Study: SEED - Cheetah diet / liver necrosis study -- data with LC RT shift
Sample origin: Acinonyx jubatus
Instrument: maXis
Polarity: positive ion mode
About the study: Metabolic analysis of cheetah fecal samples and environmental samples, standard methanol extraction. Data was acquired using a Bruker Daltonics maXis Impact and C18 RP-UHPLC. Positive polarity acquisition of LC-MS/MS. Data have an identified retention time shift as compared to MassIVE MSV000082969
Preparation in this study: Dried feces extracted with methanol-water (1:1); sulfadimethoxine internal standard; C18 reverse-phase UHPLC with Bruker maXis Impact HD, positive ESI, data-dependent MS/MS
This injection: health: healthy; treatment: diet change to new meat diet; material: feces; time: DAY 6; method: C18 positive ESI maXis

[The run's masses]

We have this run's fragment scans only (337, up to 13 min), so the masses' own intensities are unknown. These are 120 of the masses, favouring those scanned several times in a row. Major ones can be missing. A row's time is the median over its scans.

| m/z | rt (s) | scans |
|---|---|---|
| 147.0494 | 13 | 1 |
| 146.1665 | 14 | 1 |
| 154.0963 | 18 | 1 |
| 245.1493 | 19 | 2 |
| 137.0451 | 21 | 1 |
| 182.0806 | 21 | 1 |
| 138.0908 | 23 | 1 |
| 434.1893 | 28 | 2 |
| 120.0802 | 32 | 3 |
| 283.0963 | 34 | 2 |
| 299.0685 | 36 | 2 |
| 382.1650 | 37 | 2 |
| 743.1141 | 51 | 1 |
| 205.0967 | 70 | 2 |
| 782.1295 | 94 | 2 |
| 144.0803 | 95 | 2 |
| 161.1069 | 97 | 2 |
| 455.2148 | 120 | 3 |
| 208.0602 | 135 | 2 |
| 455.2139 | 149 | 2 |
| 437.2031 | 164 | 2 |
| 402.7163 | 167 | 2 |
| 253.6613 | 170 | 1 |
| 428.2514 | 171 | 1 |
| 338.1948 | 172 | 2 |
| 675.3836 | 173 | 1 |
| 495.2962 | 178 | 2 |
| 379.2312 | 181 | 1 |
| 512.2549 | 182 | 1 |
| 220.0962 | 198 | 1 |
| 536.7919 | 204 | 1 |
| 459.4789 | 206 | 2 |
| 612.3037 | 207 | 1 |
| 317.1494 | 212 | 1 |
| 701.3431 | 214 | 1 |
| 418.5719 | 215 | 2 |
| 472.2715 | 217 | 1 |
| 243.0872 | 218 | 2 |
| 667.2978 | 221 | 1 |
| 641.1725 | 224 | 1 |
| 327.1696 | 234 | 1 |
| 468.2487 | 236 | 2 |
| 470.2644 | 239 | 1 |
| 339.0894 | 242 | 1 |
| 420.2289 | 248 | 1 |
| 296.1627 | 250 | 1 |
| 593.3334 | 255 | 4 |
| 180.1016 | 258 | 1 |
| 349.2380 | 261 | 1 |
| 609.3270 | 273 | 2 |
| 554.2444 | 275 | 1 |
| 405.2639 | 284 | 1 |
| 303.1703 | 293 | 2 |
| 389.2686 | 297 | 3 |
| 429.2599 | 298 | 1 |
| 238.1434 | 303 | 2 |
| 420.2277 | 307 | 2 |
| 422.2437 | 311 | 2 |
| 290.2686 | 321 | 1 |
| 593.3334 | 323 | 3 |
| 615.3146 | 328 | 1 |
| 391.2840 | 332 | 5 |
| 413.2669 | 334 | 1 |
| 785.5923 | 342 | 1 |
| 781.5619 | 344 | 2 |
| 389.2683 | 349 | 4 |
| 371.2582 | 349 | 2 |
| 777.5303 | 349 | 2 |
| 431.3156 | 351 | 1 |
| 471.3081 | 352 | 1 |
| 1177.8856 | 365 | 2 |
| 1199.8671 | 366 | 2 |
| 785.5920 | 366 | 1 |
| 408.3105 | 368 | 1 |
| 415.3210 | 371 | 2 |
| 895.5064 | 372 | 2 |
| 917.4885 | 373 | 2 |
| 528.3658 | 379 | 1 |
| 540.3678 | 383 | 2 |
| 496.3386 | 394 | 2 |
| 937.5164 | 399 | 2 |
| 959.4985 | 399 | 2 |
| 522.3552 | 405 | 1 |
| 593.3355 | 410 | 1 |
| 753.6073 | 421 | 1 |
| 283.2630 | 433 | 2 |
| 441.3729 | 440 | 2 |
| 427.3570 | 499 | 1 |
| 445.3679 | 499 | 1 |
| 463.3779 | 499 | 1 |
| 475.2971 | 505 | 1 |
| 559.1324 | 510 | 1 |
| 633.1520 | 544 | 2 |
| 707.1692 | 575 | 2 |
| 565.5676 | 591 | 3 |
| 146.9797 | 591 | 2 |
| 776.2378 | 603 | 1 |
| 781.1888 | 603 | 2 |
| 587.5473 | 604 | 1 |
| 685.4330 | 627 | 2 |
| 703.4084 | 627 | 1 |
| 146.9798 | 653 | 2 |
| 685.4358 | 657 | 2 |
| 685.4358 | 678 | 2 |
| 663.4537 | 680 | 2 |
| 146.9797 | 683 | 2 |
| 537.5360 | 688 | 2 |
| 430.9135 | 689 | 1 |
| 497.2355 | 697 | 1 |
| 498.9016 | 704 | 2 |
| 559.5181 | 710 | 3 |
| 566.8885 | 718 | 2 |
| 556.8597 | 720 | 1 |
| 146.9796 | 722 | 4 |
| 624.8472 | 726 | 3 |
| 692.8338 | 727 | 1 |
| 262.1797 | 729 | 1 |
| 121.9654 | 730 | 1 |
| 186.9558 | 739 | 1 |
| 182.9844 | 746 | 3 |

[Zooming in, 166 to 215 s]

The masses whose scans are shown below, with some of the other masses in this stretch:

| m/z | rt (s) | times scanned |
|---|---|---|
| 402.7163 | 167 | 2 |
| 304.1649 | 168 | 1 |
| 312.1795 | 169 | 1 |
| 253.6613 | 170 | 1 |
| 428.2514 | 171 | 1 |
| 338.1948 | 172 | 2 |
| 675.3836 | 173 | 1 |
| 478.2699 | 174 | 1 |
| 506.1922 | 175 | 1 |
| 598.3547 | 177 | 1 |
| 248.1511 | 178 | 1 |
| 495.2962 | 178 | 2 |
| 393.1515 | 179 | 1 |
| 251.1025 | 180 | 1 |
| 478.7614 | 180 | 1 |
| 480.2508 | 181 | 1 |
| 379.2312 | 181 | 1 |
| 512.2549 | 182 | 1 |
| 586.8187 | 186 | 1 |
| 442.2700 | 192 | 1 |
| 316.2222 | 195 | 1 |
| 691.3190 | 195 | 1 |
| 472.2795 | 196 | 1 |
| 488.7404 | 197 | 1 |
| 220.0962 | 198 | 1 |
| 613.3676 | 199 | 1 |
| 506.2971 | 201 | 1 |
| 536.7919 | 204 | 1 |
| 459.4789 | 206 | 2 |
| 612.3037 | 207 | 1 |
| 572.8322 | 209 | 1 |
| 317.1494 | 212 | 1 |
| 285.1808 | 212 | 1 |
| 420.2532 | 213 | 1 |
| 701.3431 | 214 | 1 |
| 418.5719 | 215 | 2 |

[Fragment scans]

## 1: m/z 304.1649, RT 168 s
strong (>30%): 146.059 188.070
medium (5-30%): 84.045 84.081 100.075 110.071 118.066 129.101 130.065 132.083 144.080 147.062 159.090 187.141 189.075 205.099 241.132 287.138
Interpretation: [M+H]+ of C16H21N3O3; a weak lead is Val-trp, CC(C)C(N)C(=O)NC(Cc1c[nH]c2ccccc12)C(=O)O or something close to it.
Peak assignments: 84.045 = C4H6NO+; 84.081 = C5H10N+; 100.075 = C5H10NO+; 110.071 = C5H8N3+; 118.066 = C8H8N+; 129.101 = C6H13N2O+; 130.065 = C9H8N+; 144.080 = C10H10N+; 146.059 = C9H8NO+; 159.090 = C10H11N2+; 188.070 = C11H10NO2+; 287.138 = C16H19N2O3+ loss of NH3

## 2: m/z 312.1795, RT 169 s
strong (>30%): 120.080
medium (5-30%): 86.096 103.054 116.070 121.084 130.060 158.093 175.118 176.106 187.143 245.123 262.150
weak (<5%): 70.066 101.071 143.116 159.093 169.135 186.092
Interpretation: By mass alone: 120.080 C8H10N+, 116.070 C5H10NO2+, 103.054 C8H7+, 86.096 C5H12N+. Commonly read as 120.080 (phenylalanine immonium), though other structures fit. Candidate ion formulas, none certain: C16H26NO5+, score 0.20.

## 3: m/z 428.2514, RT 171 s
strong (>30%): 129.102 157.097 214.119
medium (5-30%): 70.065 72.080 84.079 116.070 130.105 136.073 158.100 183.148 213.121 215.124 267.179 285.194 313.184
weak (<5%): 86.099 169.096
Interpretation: [M+H]+ of C19H33N5O6; a weak lead is CC(C)C(NC(=O)CN)C(=O)NCC(=O)NC(C(=O)N1CCCC1C(=O)O)C(C)C or something close to it.
Peak assignments: 70.065 = C4H8N+; 72.080 = C4H10N+; 116.070 = C5H10NO2+; 129.102 = C6H13N2O+; 157.097 = C7H13N2O2+; 183.148 = C10H19N2O+; 214.119 = C9H16N3O3+; 267.179 = C12H27O6+

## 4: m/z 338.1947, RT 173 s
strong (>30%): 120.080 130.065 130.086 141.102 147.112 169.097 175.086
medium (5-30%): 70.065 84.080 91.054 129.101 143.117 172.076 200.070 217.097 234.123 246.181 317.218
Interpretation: By mass alone: 147.112 C6H15N2O2+, 143.117 C7H15N2O+, 141.102 C7H13N2O+, 130.086 C6H12NO2+, 130.065 C9H8N+, 120.080 C8H10N+, 91.054 C7H7+, 84.080 C5H10N+, 70.065 C4H8N+. Commonly read as 130.065 (indole methylene), 120.080 (phenylalanine immonium), 91.054 (benzyl or tropylium), though other structures fit. Candidate ion formulas, none certain: C14H24N7O3+, score 0.11.

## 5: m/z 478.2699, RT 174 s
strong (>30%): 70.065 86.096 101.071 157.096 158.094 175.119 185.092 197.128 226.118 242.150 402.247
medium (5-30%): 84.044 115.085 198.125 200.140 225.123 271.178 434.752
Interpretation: Ion formula probably C28H36N3O4+. This ion alone may not settle the call.
Peak assignments: 70.065 = C4H8N+; 84.044 = C4H6NO+; 86.096 = C5H12N+; 101.071 = C4H9N2O+; 157.096 = C7H13N2O2+; 185.092 = C8H13N2O3+; 197.128 = C10H17N2O2+; 200.140 = C9H18N3O2+; 225.123 = C11H17N2O3+; 226.118 = C10H16N3O3+; 242.150 = C11H20N3O3+

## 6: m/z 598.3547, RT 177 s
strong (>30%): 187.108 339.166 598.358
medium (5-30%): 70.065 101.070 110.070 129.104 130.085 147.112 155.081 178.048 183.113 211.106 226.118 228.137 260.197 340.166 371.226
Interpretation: By mass alone: 155.081 C7H11N2O2+, 147.112 C6H15N2O2+, 101.070 C4H9N2O+, 70.065 C4H8N+. Commonly read as 70.065 (proline immonium), though other structures fit.

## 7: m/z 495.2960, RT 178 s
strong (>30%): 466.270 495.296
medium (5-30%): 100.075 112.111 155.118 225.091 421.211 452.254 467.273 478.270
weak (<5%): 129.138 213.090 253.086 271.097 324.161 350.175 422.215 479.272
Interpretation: Ion C28H39N4O4+, likely [M+H]+ of C28H38N4O4; structure open. Likely class: Macrolactams.
Ranked candidates for C28H38N4O4 [M+H]+: O=C1CC2NCCCNCCCCN(CCCN1)C(=O)CCc1ccc(O)c(c1)Oc1ccc2cc1 (in silico) (17%); other (83%)
Peak assignments: 100.075 = C5H10NO+; 112.111 = C7H14N+; 129.138 = C7H17N2+; 155.118 = C8H15N2O+; 213.090 = C14H13O2+; 225.091 = C15H13O2+; 253.086 = C16H13O3+; 271.097 = C17H11N4+; 350.175 = C22H24NO3+; 421.211 = C25H29N2O4+ loss of C3H10N2; 452.254 = C26H34N3O4+ loss of C2H5N; 466.270 = C27H36N3O4+ loss of CH3N; 478.270 = C28H36N3O4+ loss of NH3; 495.296 = C28H39N4O4+ precursor

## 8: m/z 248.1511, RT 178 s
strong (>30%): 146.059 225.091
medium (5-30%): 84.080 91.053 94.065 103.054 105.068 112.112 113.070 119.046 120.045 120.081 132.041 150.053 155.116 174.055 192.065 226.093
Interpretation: By mass alone: 112.112 C7H14N+.

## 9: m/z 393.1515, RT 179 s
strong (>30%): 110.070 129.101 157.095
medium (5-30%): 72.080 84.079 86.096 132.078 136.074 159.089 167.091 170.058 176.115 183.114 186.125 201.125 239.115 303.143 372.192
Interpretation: Tentatively COC(=O)NC(C(=O)OC)C(O)Cc1c(C)nc2n(C)c3nc[nH]c3c(=O)n12 (C16H20N6O6, [M+H]+). This scan alone may not settle the call.
Ranked candidates for C16H20N6O6 [M+H]+: COC(=O)NC(C(=O)OC)C(O)Cc1c(C)nc2n(C)c3nc[nH]c3c(=O)n12 (61%); other (39%)
Peak assignments: 72.080 = C4H10N+; 86.096 = C5H12N+; 129.101 = C6H13N2O+; 136.074 = C8H10NO+; 201.125 = C12H15N3+•

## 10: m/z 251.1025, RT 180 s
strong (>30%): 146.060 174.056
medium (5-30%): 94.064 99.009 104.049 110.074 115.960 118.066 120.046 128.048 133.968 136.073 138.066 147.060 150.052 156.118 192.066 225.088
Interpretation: Ion C12H15N2O4+, likely [M+H]+ of C12H14N2O4; structure open. This scan alone may not settle the call.
Ranked candidates for C12H14N2O4 [M+H]+: 2-acetamido-4-(2-aminophenyl)-4-oxobutanoic acid, CC(=O)NC(CC(=O)c1ccccc1N)C(=O)O (9%); 4-(2-acetamidophenyl)-2-amino-4-oxobutanoic acid, CC(=O)Nc1ccccc1C(=O)CC(N)C(=O)O (5%); other (86%)
Peak assignments: 104.049 = C7H6N+; 118.066 = C8H8N+; 128.048 = C9H6N+; 146.060 = C9H8NO+; 192.066 = C10H10NO3+ loss of C2H5NO

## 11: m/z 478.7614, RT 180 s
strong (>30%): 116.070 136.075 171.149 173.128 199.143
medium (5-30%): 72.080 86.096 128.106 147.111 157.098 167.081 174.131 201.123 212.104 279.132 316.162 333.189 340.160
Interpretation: By mass alone: 173.128 C8H17N2O2+, 171.149 C9H19N2O+, 167.081 C8H11N2O2+, 136.075 C8H10NO+, 116.070 C5H10NO2+, 86.096 C5H12N+, 72.080 C4H10N+. Commonly read as 136.075 (tyrosine immonium), 86.096 (leucine or isoleucine immonium), though other structures fit.

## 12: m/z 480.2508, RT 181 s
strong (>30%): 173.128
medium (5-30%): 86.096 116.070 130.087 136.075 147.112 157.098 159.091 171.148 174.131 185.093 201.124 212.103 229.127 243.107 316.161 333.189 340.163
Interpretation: By mass alone: 173.128 C8H17N2O2+, 159.091 C10H11N2+, 147.112 C6H15N2O2+, 116.070 C5H10NO2+, 86.096 C5H12N+. Commonly read as 86.096 (leucine or isoleucine immonium), though other structures fit.

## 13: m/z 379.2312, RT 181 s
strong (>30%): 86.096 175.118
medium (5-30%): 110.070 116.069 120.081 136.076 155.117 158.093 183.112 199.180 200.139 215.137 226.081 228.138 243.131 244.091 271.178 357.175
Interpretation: By mass alone: 155.117 C8H15N2O+, 86.096 C5H12N+. Commonly read as 86.096 (leucine or isoleucine immonium), though other structures fit.

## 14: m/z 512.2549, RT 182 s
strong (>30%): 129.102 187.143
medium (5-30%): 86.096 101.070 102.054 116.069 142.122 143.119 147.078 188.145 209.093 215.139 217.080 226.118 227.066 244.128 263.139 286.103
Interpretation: By mass alone: 142.122 C8H16NO+, 129.102 C6H13N2O+, 102.054 C4H8NO2+, 101.070 C4H9N2O+, 86.096 C5H12N+.

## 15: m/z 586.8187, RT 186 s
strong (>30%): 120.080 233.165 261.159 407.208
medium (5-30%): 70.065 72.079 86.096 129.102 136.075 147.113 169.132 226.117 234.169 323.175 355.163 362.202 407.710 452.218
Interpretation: By mass alone: 136.075 C8H10NO+, 129.102 C6H13N2O+, 120.080 C8H10N+, 86.096 C5H12N+, 70.065 C4H8N+. Commonly read as 120.080 (phenylalanine immonium), though other structures fit.

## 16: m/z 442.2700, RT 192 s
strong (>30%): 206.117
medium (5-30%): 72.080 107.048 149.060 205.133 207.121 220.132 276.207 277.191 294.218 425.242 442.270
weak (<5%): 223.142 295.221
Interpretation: Ion C25H36N3O4+, likely [M+H]+ of C25H35N3O4; structure open. Likely class: Phenols.
Ranked candidates for C25H35N3O4 [M+H]+: NCCCCN(CCCNC(=O)CCc1ccc(O)cc1)C(=O)CCc1ccc(O)cc1 (in silico) (11%); O=C(CCc1ccc(O)cc1)NCCCCNCCCNC(=O)CCc1ccc(O)cc1 (in silico) (5%); other (84%)
Peak assignments: 72.080 = C4H10N+; 107.048 = C7H7O+; 149.060 = C9H9O2+; 205.133 = C12H17N2O+; 206.117 = C12H16NO2+; 220.132 = C13H18NO2+; 276.207 = C16H26N3O+; 277.191 = C16H25N2O2+; 294.218 = C16H28N3O2+; 425.242 = C25H33N2O4+ loss of NH3; 442.270 = C25H36N3O4+ precursor

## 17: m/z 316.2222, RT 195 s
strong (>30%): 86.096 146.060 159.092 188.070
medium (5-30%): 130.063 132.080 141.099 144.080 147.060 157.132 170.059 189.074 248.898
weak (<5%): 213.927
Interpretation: Ion formula probably C15H30N3O4+.
Peak assignments: 86.096 = C5H12N+; 132.080 = C9H10N+; 144.080 = C10H10N+; 146.060 = C9H8NO+; 157.132 = C8H17N2O+; 159.092 = C10H11N2+; 170.059 = C11H8NO+

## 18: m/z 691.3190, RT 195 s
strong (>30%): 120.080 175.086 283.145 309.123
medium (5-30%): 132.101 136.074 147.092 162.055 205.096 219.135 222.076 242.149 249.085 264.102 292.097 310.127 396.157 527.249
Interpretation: Ion formula probably C33H47N4O12+.
Peak assignments: 120.080 = C8H10N+; 136.074 = C6H8N4+•; 147.092 = C9H11N2+; 162.055 = C9H8NO2+; 175.086 = C10H11N2O+; 205.096 = C11H13N2O2+; 222.076 = C11H12NO4+; 242.149 = C11H20N3O3+; 249.085 = C12H13N2O4+; 264.102 = C17H14NO2+; 309.123 = C18H17N2O3+; 396.157 = C23H24O6+•; 527.249 = C27H35N4O7+

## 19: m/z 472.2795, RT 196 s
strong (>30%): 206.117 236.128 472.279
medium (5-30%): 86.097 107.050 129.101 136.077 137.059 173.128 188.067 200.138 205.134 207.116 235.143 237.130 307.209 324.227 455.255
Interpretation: Ion C26H38N3O5+, likely [M+H]+ of C26H37N3O5; structure open. Likely class: Phenols.
Ranked candidates for C26H37N3O5 [M+H]+: COc1cc(CCC(=O)NCCCCNCCCNC(=O)CCc2ccc(O)cc2)ccc1O (in silico) (17%); COc1cc(CCC(=O)NCCCCNCCCNC(=O)CCc2cccc(O)c2)ccc1O (in silico) (3%); other (80%)
Peak assignments: 86.097 = C5H12N+; 129.101 = C6H13N2O+; 137.059 = C8H9O2+; 173.128 = C8H17N2O2+; 200.138 = C9H18N3O2+; 206.117 = C12H16NO2+; 207.116 = C16H15+; 235.143 = C13H19N2O2+; 236.128 = C13H18NO3+; 324.227 = C17H30N3O3+; 472.279 = C26H38N3O5+ precursor

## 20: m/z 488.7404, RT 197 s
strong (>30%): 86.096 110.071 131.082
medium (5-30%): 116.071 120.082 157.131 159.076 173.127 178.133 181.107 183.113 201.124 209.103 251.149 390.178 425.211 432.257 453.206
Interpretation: By mass alone: 159.076 C6H11N2O3+, 131.082 C5H11N2O2+, 110.071 C5H8N3+, 86.096 C5H12N+. Commonly read as 110.071 (histidine immonium), 86.096 (leucine or isoleucine immonium), though other structures fit.

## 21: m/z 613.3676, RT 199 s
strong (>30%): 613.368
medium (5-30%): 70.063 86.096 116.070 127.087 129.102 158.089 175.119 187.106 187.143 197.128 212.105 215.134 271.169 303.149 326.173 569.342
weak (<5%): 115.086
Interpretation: Ion C27H49N8O8+, likely [M+H]+ of C27H48N8O8; structure open. This scan alone may not settle the call.
Peak assignments: 86.096 = C5H12N+; 115.086 = C5H11N2O+; 116.070 = C5H10NO2+; 127.087 = C6H11N2O+; 129.102 = C6H13N2O+; 175.119 = C6H15N4O2+; 187.106 = C8H15N2O3+; 187.143 = C9H19N2O2+; 197.128 = C10H17N2O2+; 212.105 = C12H12N4+•; 271.169 = C18H23O2+; 326.173 = C20H24NO3+; 613.368 = C27H49N8O8+ precursor

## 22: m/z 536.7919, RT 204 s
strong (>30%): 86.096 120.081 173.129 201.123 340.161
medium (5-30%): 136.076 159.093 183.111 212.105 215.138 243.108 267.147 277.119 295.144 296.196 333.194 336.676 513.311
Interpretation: By mass alone: 120.081 C8H10N+, 86.096 C5H12N+. Commonly read as 120.081 (phenylalanine immonium), 86.096 (leucine or isoleucine immonium), though other structures fit.

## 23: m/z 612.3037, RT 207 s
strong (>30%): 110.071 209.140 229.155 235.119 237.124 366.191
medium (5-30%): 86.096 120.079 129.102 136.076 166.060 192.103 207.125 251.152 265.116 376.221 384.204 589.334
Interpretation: Ion formula probably C27H43N6O10+. The selected precursor is its M+1 isotope peak.

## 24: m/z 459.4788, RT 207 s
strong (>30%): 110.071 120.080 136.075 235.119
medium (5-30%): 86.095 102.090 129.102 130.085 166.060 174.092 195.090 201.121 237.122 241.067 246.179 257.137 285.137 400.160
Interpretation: By mass alone: 166.060 C7H8N3O2+, 129.102 C6H13N2O+, 120.080 C8H10N+, 110.071 C5H8N3+. Commonly read as 120.080 (phenylalanine immonium), 110.071 (histidine immonium), though other structures fit.

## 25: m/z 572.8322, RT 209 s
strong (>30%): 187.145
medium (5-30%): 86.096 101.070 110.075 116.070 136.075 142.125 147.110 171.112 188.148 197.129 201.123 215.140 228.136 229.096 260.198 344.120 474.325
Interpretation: By mass alone: 136.075 C8H10NO+, 116.070 C5H10NO2+, 86.096 C5H12N+. Commonly read as 86.096 (leucine or isoleucine immonium), though other structures fit.

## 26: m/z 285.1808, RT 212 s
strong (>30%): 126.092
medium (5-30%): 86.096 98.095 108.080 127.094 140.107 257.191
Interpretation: Ion formula probably C14H25N2O4+. This ion alone may not settle the call.
Peak assignments: 86.096 = C5H12N+; 108.080 = C7H10N+; 126.092 = C7H12NO+; 140.107 = C8H14NO+

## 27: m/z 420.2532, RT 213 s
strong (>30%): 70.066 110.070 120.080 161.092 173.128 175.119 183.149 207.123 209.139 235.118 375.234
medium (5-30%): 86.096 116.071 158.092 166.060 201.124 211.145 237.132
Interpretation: By mass alone: 173.128 C8H17N2O2+, 161.092 C6H13N2O3+, 158.092 C6H12N3O2+, 120.080 C8H10N+, 116.071 C5H10NO2+, 110.070 C5H8N3+, 86.096 C5H12N+. Commonly read as 120.080 (phenylalanine immonium), 110.070 (histidine immonium), 86.096 (leucine or isoleucine immonium), though other structures fit.

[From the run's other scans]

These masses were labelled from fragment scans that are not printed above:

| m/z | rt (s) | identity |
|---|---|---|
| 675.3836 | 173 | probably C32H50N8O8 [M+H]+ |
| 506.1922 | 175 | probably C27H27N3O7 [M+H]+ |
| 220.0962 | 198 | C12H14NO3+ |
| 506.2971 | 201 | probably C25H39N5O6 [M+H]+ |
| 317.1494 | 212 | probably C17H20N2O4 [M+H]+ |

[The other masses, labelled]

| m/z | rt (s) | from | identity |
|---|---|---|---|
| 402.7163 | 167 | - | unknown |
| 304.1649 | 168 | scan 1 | tentatively Val-trp or an isomer, C16H21N3O3 [M+H]+ |
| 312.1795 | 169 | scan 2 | unknown |
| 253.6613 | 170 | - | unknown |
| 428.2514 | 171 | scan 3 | tentatively CC(C)C(NC(=O)CN)C(=O)NCC(=O)NC(C(=O)N1CCCC1C(=O)O)C(C)C or an isomer, C19H33N5O6 [M+H]+ |
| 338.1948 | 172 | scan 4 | unknown |
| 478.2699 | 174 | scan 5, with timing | probably [M+H-NH3]+ of the molecule that gives 495.2962 (C28H38N4O4) |
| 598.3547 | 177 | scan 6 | unknown |
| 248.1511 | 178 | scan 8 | unknown |
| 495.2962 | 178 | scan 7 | probably C28H38N4O4 [M+H]+ |
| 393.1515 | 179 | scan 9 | tentatively COC(=O)NC(C(=O)OC)C(O)Cc1c(C)nc2n(C)c3nc[nH]c3c(=O)n12, C16H20N6O6 [M+H]+ |
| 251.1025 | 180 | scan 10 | probably C12H14N2O4 [M+H]+ |
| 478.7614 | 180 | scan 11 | unknown |
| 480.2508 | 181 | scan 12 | unknown |
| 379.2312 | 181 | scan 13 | unknown |
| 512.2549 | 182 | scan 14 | unknown |
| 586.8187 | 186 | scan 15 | unknown |
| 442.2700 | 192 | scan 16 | probably C25H35N3O4 [M+H]+ |
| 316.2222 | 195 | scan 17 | tentatively C15H30N3O4+ |
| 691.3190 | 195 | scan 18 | tentatively C33H47N4O12+ |
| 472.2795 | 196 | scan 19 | probably C26H37N3O5 [M+H]+ |
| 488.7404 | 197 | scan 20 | unknown |
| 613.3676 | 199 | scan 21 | probably C27H48N8O8 [M+H]+ |
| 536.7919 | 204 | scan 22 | unknown |
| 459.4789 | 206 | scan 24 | unknown |
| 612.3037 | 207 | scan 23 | perhaps an isotope peak of C27H43N6O10+ |
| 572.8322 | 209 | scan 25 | unknown |
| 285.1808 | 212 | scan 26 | tentatively C14H25N2O4+ |
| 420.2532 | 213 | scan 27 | unknown |
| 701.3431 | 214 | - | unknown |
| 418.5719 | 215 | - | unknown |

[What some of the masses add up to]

- At 178 s, 2 masses probably come from one molecule, C28H38N4O4: 495.2962 [M+H]+ and 478.2699 [M+H-NH3]+.